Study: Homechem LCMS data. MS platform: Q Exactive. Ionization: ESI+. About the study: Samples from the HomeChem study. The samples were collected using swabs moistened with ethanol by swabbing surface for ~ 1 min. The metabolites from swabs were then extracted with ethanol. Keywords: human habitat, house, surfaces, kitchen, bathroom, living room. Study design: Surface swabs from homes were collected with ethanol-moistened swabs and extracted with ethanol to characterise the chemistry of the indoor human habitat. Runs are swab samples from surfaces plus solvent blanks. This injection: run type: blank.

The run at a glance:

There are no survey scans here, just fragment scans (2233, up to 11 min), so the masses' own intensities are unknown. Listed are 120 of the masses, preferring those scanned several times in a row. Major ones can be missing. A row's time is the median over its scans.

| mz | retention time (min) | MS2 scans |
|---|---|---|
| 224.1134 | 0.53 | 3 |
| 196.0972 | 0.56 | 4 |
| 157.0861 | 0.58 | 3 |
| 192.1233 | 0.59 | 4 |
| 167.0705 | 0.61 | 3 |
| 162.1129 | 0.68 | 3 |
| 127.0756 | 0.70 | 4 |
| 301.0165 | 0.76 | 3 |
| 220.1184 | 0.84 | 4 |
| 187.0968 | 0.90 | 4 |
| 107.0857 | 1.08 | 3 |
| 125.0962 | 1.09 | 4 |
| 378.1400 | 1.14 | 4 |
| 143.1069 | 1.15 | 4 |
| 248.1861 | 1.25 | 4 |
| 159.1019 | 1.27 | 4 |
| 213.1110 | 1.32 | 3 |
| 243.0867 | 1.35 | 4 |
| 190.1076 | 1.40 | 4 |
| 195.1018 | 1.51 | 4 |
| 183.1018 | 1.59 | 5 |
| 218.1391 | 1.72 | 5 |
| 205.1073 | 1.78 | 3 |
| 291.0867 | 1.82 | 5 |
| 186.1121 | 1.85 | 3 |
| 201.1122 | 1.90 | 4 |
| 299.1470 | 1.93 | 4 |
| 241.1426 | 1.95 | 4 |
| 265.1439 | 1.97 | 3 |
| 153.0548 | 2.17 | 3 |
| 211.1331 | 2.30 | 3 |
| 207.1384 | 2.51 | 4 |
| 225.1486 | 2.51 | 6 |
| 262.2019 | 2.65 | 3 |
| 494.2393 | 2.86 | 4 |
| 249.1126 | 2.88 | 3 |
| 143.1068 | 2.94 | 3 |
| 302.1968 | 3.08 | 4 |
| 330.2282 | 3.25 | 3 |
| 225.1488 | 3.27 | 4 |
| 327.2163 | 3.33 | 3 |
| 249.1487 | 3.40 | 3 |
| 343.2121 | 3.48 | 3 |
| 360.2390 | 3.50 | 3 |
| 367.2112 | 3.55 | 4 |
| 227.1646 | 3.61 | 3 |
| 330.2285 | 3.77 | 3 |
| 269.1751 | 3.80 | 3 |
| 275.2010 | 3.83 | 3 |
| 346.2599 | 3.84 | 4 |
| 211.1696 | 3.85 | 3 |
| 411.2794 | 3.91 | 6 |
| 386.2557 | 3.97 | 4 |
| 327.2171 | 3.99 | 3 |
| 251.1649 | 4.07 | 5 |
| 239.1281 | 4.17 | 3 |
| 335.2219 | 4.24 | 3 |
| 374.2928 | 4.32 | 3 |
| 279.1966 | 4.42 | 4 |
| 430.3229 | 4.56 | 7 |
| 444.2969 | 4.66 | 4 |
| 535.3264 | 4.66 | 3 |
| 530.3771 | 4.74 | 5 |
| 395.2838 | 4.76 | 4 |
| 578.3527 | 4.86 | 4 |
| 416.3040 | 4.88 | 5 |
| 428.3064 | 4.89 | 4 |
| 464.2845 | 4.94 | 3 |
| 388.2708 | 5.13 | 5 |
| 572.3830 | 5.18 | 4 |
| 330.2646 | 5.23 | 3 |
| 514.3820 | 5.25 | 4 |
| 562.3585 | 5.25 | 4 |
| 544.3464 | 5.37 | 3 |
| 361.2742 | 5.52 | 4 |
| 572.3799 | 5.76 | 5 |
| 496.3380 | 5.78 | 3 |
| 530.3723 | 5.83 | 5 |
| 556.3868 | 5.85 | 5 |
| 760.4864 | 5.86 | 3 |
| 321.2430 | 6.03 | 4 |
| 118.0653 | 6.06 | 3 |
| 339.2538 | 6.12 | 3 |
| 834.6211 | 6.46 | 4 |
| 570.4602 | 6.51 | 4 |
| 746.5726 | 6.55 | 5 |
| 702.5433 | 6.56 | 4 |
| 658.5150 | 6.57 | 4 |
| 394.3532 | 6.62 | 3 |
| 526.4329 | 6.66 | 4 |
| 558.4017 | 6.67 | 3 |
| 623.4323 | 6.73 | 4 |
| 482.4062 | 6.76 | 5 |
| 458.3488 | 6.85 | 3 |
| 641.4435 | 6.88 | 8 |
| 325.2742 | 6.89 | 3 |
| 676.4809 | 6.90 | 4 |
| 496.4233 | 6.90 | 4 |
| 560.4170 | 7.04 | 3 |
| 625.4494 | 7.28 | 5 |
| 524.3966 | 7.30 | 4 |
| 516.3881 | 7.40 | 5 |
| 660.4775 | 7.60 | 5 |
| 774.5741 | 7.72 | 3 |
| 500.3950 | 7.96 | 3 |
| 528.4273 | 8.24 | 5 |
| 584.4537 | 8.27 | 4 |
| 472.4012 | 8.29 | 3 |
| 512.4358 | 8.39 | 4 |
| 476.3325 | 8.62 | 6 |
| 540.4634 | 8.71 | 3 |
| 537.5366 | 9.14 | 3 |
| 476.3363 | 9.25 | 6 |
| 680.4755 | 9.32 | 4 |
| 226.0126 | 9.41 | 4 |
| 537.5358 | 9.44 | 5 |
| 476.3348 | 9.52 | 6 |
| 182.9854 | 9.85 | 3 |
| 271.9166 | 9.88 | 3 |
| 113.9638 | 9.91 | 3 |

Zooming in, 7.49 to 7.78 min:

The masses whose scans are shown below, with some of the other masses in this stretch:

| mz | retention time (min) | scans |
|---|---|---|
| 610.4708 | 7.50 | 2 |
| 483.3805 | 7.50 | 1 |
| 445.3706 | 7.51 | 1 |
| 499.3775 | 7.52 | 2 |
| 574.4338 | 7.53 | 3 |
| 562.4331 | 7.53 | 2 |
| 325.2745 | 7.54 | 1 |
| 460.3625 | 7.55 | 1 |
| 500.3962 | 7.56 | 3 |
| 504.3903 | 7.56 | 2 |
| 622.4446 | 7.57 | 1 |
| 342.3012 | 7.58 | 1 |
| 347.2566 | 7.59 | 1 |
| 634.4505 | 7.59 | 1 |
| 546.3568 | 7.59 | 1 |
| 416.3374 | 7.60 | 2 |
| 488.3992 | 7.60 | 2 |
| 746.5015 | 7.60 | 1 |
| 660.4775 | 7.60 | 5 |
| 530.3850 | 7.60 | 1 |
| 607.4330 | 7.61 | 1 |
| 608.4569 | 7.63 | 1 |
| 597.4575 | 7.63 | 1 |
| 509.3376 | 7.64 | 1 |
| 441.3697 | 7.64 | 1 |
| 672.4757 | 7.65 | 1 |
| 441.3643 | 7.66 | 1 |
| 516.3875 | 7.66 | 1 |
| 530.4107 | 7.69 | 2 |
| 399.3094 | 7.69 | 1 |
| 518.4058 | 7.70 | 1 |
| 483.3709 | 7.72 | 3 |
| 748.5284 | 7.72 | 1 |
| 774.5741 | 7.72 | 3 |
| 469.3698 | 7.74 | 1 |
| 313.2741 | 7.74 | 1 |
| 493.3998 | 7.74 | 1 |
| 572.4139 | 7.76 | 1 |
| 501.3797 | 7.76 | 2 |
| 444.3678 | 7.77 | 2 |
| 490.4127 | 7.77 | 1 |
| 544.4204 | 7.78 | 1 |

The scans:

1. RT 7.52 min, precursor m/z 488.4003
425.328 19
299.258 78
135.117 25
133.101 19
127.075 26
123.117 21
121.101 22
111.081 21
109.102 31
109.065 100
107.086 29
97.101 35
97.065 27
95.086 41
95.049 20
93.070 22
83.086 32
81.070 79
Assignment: By mass alone: 135.117 C10H15+, 123.117 C9H15+, 111.081 C7H11O+, 109.102 C8H13+, 109.065 C7H9O+, 107.086 C8H11+, 97.101 C7H13+, 97.065 C6H9O+, 95.086 C7H11+, 95.049 C6H7O+, 93.070 C7H9+, 83.086 C6H11+, 81.070 C6H9+. Formula: undetermined. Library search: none.

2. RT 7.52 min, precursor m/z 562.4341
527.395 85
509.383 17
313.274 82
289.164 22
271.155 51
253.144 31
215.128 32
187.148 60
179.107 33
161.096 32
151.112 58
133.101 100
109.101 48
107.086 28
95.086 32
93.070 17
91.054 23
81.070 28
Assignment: Likely formula C30H56O8 ([M+NH4]+, ion C30H60NO8+).
Assigned peaks:
  81.070 C6H9+
  91.054 C7H7+
  93.070 C7H9+
  95.086 C7H11+
  107.086 C8H11+
  109.101 C8H13+
  151.112 C10H15O+
  161.096 C11H13O+
  179.107 C11H15O2+
  187.148 C14H19+
  215.128 C11H19O4+
  253.144 C14H21O4+
  271.155 C14H23O5+
  289.164 C14H25O6+
  313.274 C19H37O3+
  509.383 C30H53O6+ loss of 2 H2O + NH3
  527.395 C30H55O7+ loss of H2O + NH3

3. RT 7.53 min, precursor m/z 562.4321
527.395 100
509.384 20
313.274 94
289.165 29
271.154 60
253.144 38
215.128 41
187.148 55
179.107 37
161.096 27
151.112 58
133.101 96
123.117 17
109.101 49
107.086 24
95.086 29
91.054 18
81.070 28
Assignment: Likely formula C30H56O8 ([M+NH4]+, ion C30H60NO8+).
Assigned peaks:
  81.070 C6H9+
  91.054 C7H7+
  95.086 C7H11+
  107.086 C8H11+
  109.101 C8H13+
  123.117 C9H15+
  151.112 C10H15O+
  161.096 C11H13O+
  179.107 C11H15O2+
  187.148 C14H19+
  215.128 C11H19O4+
  253.144 C14H21O4+
  271.154 C14H23O5+
  289.165 C14H25O6+
  313.274 C19H37O3+
  509.384 C30H53O6+ loss of 2 H2O + NH3
  527.395 C30H55O7+ loss of H2O + NH3

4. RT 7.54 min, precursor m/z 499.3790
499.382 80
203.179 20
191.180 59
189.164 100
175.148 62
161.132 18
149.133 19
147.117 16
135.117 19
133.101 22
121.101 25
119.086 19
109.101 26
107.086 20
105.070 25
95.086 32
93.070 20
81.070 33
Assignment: Tentative: Ursolic acid 3-acetate (C32H50O4, [M+H]+), C1CC(C)C(C)C2C3=CCC4C5(C)CCC(OC(C)=O)C(C)(C)C5CCC4(C)C3(C)CCC12C(=O)O, or a close isomer. The spectrum does not separate it from Oleanolic acid 3-acetate (CC(=O)OC1CCC2(C)C(CCC3(C)C2CC=C2C4CC(C)(C)CCC4(C(=O)O)CCC23C)C1(C)C).
Assigned peaks:
  81.070 C6H9+
  93.070 C7H9+
  95.086 C7H11+
  105.070 C8H9+
  107.086 C8H11+
  109.101 C8H13+
  119.086 C9H11+
  135.117 C10H15+
  149.133 C11H17+
  161.132 C12H17+
  175.148 C13H19+
  189.164 C14H21+
  191.180 C14H23+
  499.382 precursor

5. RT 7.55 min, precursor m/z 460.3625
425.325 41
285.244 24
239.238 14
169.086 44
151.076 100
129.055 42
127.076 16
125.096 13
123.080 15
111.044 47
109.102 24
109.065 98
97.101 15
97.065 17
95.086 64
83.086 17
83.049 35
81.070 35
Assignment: Precursor loses H2O + NH3 to 425.325. By mass alone: 129.055 C6H9O3+, 127.076 C7H11O2+, 111.044 C6H7O2+, 109.102 C8H13+, 109.065 C7H9O+, 97.101 C7H13+, 97.065 C6H9O+, 95.086 C7H11+, 83.086 C6H11+, 83.049 C5H7O+, 81.070 C6H9+. Ranked ion formulas (unconfirmed): C25H50NO6+ 0.41. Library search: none.

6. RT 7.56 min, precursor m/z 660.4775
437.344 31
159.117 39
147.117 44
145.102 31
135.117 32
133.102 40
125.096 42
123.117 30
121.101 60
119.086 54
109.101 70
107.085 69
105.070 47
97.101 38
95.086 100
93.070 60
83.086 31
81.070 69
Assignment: By mass alone: 159.117 C12H15+, 135.117 C10H15+, 123.117 C9H15+, 119.086 C9H11+, 109.101 C8H13+, 107.085 C8H11+, 105.070 C8H9+, 97.101 C7H13+, 95.086 C7H11+, 93.070 C7H9+, 83.086 C6H11+, 81.070 C6H9+. Ranked ion formulas (unconfirmed): C39H67NO5P+ 0.08. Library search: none.

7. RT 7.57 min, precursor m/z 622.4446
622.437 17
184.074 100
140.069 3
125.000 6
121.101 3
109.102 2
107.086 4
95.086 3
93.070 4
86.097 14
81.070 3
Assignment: PC 24:0, C32H64NO8P, [M+H]+; phosphatidylcholine by its class-specific fragments.
Assigned peaks:
  86.097 C5H12N+
  125.000 C2H6O4P+
  184.074 C5H15NO4P+

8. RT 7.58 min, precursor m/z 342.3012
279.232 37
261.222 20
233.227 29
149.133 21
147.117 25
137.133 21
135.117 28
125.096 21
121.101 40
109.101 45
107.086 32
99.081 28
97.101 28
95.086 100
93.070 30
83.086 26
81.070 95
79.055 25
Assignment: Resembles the [M+NH4]+ spectrum of MG 18:2 (m/z 372.3108); the precursor differs by -CH2O. So [M+NH4]+ of C20H36O3. The scaffold is a hypothesis.
Assigned peaks:
  79.055 C6H7+
  81.070 C6H9+
  83.086 C6H11+
  93.070 C7H9+
  95.086 C7H11+
  97.101 C7H13+
  99.081 C6H11O+
  107.086 C8H11+
  109.101 C8H13+
  135.117 C10H15+
  137.133 C10H17+
  149.133 C11H17+
  233.227 C17H29+

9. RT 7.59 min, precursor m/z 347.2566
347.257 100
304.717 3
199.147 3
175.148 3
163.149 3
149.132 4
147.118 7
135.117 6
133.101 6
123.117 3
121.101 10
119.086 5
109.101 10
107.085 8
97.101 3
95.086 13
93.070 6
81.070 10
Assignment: Appears at about the same time as scan 8, and the two masses fit one molecule, C20H36O3, as [M+NH4]+ there and [M+Na]+ here. Without that clue: Composition C22H35O3+; not identified further.
Assigned peaks:
  81.070 C6H9+
  93.070 C7H9+
  95.086 C7H11+
  97.101 C7H13+
  107.085 C8H11+
  109.101 C8H13+
  119.086 C9H11+
  123.117 C9H15+
  135.117 C10H15+
  149.132 C11H17+ loss of C11H18O3
  163.149 C12H19+ loss of C10H16O3
  175.148 C13H19+ loss of C9H16O3
  199.147 C15H19+ loss of C7H16O3
  347.257 precursor

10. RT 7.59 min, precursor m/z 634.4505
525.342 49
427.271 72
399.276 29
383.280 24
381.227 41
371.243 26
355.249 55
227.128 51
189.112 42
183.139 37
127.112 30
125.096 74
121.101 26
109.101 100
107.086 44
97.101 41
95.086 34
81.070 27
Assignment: Tentative composition C31H65NNaO10+. Another ion of the same compound would help confirm this.
Assigned peaks:
  81.070 C6H9+
  95.086 C7H11+
  97.101 C7H13+
  107.086 C8H11+
  109.101 C8H13+
  127.112 C8H15O+
  183.139 C11H19O2+
  189.112 C9H17O4+
  227.128 C12H19O4+

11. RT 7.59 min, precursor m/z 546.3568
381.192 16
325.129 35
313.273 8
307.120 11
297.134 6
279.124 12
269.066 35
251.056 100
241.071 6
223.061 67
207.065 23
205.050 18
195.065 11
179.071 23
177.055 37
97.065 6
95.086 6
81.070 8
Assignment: Ranked ion formulas (unconfirmed): C28H53NO7P+ 0.78. If right, neutral C28H52NO7P, [M+H]+. If C28H53NO7P+: fragment formulas: 313.273 C19H37O3+, 207.065 C11H11O4+, 205.050 C11H9O4+, 195.065 C10H11O4+, 179.071 C10H11O3+, 177.055 C10H9O3+, 97.065 C6H9O+, 95.086 C7H11+, 81.070 C6H9+. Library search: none.

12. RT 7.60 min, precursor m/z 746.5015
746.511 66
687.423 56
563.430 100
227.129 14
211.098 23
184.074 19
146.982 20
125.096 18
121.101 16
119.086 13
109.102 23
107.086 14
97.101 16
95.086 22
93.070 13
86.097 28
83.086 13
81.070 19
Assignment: By mass alone: 119.086 C9H11+, 109.102 C8H13+, 107.086 C8H11+, 97.101 C7H13+, 95.086 C7H11+, 93.070 C7H9+, 86.097 C5H12N+, 83.086 C6H11+, 81.070 C6H9+. Formula: undetermined. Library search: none.

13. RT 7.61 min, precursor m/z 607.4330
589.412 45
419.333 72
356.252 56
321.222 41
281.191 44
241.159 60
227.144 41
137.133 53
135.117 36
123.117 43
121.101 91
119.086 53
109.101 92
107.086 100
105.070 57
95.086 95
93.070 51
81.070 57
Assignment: By mass alone: 137.133 C10H17+, 135.117 C10H15+, 123.117 C9H15+, 119.086 C9H11+, 109.101 C8H13+, 107.086 C8H11+, 105.070 C8H9+, 95.086 C7H11+, 93.070 C7H9+, 81.070 C6H9+. Formula: undetermined. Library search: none.

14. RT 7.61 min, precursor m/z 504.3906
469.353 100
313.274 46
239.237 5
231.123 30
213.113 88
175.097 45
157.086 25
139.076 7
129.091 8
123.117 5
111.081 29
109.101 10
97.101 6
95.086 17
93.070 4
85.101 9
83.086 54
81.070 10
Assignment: Likely formula C27H50O7 ([M+NH4]+, ion C27H54NO7+).
Assigned peaks:
  81.070 C6H9+
  83.086 C6H11+
  85.101 C6H13+
  93.070 C7H9+
  95.086 C7H11+
  97.101 C7H13+
  109.101 C8H13+
  111.081 C7H11O+
  123.117 C9H15+
  129.091 C7H13O2+
  139.076 C8H11O2+
  157.086 C8H13O3+
  175.097 C8H15O4+
  213.113 C11H17O4+
  231.123 C11H19O5+
  239.237 C16H31O+
  313.274 C19H37O3+ loss of C8H17NO4
  469.353 C27H49O6+ loss of H2O + NH3

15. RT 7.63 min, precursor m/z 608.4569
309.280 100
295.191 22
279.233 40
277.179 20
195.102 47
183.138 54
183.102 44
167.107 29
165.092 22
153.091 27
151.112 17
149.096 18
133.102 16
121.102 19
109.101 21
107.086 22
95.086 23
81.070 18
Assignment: Ranked ion formulas (unconfirmed): C32H66NO7S+ 0.82. If C32H66NO7S+: fragment formulas: 309.280 C20H37O2+, 295.191 C17H27O4+, 279.233 C18H31O2+, 277.179 C17H25O3+, 195.102 C11H15O3+, 183.138 C11H19O2+, 183.102 C10H15O3+, 167.107 C10H15O2+, 165.092 C10H13O2+, 153.091 C9H13O2+, 151.112 C10H15O+, 109.101 C8H13+, 107.086 C8H11+, 95.086 C7H11+, 81.070 C6H9+. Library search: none.

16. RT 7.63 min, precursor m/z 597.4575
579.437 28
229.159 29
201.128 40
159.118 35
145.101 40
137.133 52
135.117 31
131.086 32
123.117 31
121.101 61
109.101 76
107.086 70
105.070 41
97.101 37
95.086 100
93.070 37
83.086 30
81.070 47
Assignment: Ranked ion formulas (unconfirmed): C31H65O10+ 0.68. If right, neutral C31H64O10, [M+H]+. If C31H65O10+: assigned product ions: 229.159 C16H21O+, 201.128 C14H17O+, 159.118 C12H15+, 137.133 C10H17+, 135.117 C10H15+, 131.086 C10H11+, 123.117 C9H15+, 109.101 C8H13+, 107.086 C8H11+, 105.070 C8H9+, 97.101 C7H13+, 95.086 C7H11+, 93.070 C7H9+, 83.086 C6H11+, 81.070 C6H9+. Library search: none.

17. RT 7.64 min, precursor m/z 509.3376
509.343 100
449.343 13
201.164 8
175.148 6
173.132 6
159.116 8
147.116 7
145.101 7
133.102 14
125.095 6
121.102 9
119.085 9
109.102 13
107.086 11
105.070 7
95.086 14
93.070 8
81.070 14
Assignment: By mass alone: 159.116 C12H15+, 119.085 C9H11+, 109.102 C8H13+, 107.086 C8H11+, 105.070 C8H9+, 95.086 C7H11+, 93.070 C7H9+, 81.070 C6H9+. Ranked ion formulas (unconfirmed): C31H45N2O4+ 0.21. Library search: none.

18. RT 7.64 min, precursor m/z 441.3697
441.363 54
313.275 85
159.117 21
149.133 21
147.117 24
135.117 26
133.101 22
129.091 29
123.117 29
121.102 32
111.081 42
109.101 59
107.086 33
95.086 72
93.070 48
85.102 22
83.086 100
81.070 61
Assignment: By mass alone: 159.117 C12H15+, 149.133 C11H17+, 135.117 C10H15+, 129.091 C7H13O2+, 123.117 C9H15+, 111.081 C7H11O+, 109.101 C8H13+, 107.086 C8H11+, 95.086 C7H11+, 93.070 C7H9+, 85.102 C6H13+, 83.086 C6H11+, 81.070 C6H9+. Formula: undetermined. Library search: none.

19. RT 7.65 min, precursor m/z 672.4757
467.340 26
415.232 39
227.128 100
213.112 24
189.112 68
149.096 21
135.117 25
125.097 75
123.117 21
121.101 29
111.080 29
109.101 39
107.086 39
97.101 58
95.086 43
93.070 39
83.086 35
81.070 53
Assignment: By mass alone: 135.117 C10H15+, 123.117 C9H15+, 109.101 C8H13+, 107.086 C8H11+, 97.101 C7H13+, 95.086 C7H11+, 93.070 C7H9+, 83.086 C6H11+, 81.070 C6H9+. Formula: undetermined. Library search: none.

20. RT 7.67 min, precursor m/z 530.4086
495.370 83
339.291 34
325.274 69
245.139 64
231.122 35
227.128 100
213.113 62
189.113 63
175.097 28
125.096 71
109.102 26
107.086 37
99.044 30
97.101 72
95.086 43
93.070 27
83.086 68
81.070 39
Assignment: Precursor loses H2O + NH3 to 495.370. By mass alone: 109.102 C8H13+, 107.086 C8H11+, 99.044 C5H7O2+, 97.101 C7H13+, 95.086 C7H11+, 93.070 C7H9+, 83.086 C6H11+, 81.070 C6H9+. Formula: undetermined. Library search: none.

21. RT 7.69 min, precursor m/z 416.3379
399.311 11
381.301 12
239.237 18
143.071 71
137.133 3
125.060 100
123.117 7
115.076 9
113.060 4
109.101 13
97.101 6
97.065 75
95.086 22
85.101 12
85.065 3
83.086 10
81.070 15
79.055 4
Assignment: Composition C23H46NO5+; not identified further.
Assigned peaks:
  79.055 C6H7+
  81.070 C6H9+
  83.086 C6H11+
  85.101 C6H13+
  95.086 C7H11+
  97.065 C6H9O+
  97.101 C7H13+
  109.101 C8H13+
  115.076 C6H11O2+
  123.117 C9H15+
  125.060 C7H9O2+
  143.071 C7H11O3+
  239.237 C16H31O+ loss of C7H15NO4
  381.301 C23H41O4+ loss of H2O + NH3
  399.311 C23H43O5+ loss of NH3

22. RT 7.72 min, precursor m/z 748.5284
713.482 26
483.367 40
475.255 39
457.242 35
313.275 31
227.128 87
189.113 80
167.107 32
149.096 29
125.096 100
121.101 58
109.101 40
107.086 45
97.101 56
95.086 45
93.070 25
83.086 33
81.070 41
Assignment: By mass alone: 167.107 C10H15O2+, 109.101 C8H13+, 107.086 C8H11+, 97.101 C7H13+, 95.086 C7H11+, 93.070 C7H9+, 83.086 C6H11+, 81.070 C6H9+. Formula: undetermined. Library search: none.

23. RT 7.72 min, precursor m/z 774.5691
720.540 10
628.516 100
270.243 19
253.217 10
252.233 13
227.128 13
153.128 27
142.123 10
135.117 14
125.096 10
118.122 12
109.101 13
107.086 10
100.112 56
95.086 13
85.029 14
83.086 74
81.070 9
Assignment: Tentatively Rhizoleucinoside, CCCCCCCC(CC(=O)NC(CO)CC(C)C)OC(=O)CC(CCCCCCC)OC(=O)CC(CCCCCCC)OC1OC(C)C(O)C(O)C1O or a related isomer (C42H79NO11, [M+H]+).
Assigned peaks:
  81.070 C6H9+
  83.086 C6H11+
  85.029 C4H5O2+
  95.086 C7H11+
  100.112 C6H14N+
  107.086 C8H11+
  109.101 C8H13+
  118.122 C6H16NO+
  135.117 C10H15+
  142.123 C8H16NO+
  153.128 C10H17O+
  227.128 C12H19O4+
  252.233 C16H30NO+
  253.217 C16H29O2+
  270.243 C16H32NO2+
  628.516 C36H70NO7+ loss of C6H10O4
  720.540 C42H74NO8+ loss of 3 H2O

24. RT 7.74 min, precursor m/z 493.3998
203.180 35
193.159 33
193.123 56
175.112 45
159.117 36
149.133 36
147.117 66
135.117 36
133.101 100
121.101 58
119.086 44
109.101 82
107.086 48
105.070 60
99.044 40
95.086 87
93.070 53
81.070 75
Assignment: Best formula C32H54O2 as [M+Na]+; not identified further.
Assigned peaks:
  81.070 C6H9+
  93.070 C7H9+
  95.086 C7H11+
  99.044 C5H7O2+
  105.070 C8H9+
  107.086 C8H11+
  109.101 C8H13+
  119.086 C9H11+
  135.117 C10H15+
  149.133 C11H17+
  159.117 C12H15+
  175.112 C12H15O+
  193.123 C12H17O2+
  193.159 C13H21O+
  203.180 C15H23+

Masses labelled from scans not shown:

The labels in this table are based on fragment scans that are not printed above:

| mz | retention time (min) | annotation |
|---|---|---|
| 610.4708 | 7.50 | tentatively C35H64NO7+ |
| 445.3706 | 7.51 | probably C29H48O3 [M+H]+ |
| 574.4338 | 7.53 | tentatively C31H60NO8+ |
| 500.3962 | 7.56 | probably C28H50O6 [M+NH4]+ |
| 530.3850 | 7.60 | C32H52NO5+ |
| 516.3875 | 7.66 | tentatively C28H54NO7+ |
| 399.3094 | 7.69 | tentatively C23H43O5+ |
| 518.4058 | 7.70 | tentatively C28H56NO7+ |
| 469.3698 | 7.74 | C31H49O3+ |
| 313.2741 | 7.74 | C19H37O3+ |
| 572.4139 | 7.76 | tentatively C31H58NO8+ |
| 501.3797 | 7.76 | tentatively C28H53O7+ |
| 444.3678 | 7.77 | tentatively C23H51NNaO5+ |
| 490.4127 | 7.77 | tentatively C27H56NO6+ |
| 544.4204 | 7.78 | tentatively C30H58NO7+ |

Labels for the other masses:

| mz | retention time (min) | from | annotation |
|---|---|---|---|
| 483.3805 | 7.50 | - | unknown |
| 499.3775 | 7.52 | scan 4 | tentatively Ursolic acid 3-acetate or an isomer, C32H50O4 [M+H]+ |
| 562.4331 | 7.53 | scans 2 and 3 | probably C30H56O8 [M+NH4]+ |
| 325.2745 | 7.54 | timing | probably [M+H]+ of the molecule that gives 342.3012 (C20H36O3) |
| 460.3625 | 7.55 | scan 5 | unknown |
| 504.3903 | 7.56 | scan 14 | probably C27H50O7 [M+NH4]+ |
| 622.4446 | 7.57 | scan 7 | PC 24:0, C32H64NO8P [M+H]+ |
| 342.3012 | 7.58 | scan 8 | probably C20H36O3 [M+NH4]+ |
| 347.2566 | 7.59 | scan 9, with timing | C22H35O3+, though it may just be [M+Na]+ of the molecule that gives 342.3012 (C20H36O3) |
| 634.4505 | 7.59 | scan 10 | tentatively C31H65NNaO10+ |
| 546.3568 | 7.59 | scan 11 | unknown |
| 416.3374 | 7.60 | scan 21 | C23H46NO5+ |
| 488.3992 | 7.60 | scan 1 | unknown |
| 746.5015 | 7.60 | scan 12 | unknown |
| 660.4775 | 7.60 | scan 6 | unknown |
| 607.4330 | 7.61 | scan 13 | unknown |
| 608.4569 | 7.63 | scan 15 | unknown |
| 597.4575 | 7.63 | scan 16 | unknown |
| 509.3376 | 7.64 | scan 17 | unknown |
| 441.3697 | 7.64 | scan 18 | unknown |
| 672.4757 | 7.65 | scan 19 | unknown |
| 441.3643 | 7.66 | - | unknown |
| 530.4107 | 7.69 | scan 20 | unknown |
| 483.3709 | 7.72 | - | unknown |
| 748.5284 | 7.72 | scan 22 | unknown |
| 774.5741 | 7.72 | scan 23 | tentatively Rhizoleucinoside or an isomer, C42H79NO11 [M+H]+ |
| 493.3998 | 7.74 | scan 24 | probably C32H54O2 [M+Na]+ |

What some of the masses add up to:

- At 7.58 min, 2 masses probably come from one molecule, C20H36O3: 342.3012 [M+NH4]+ and 325.2745 [M+H]+.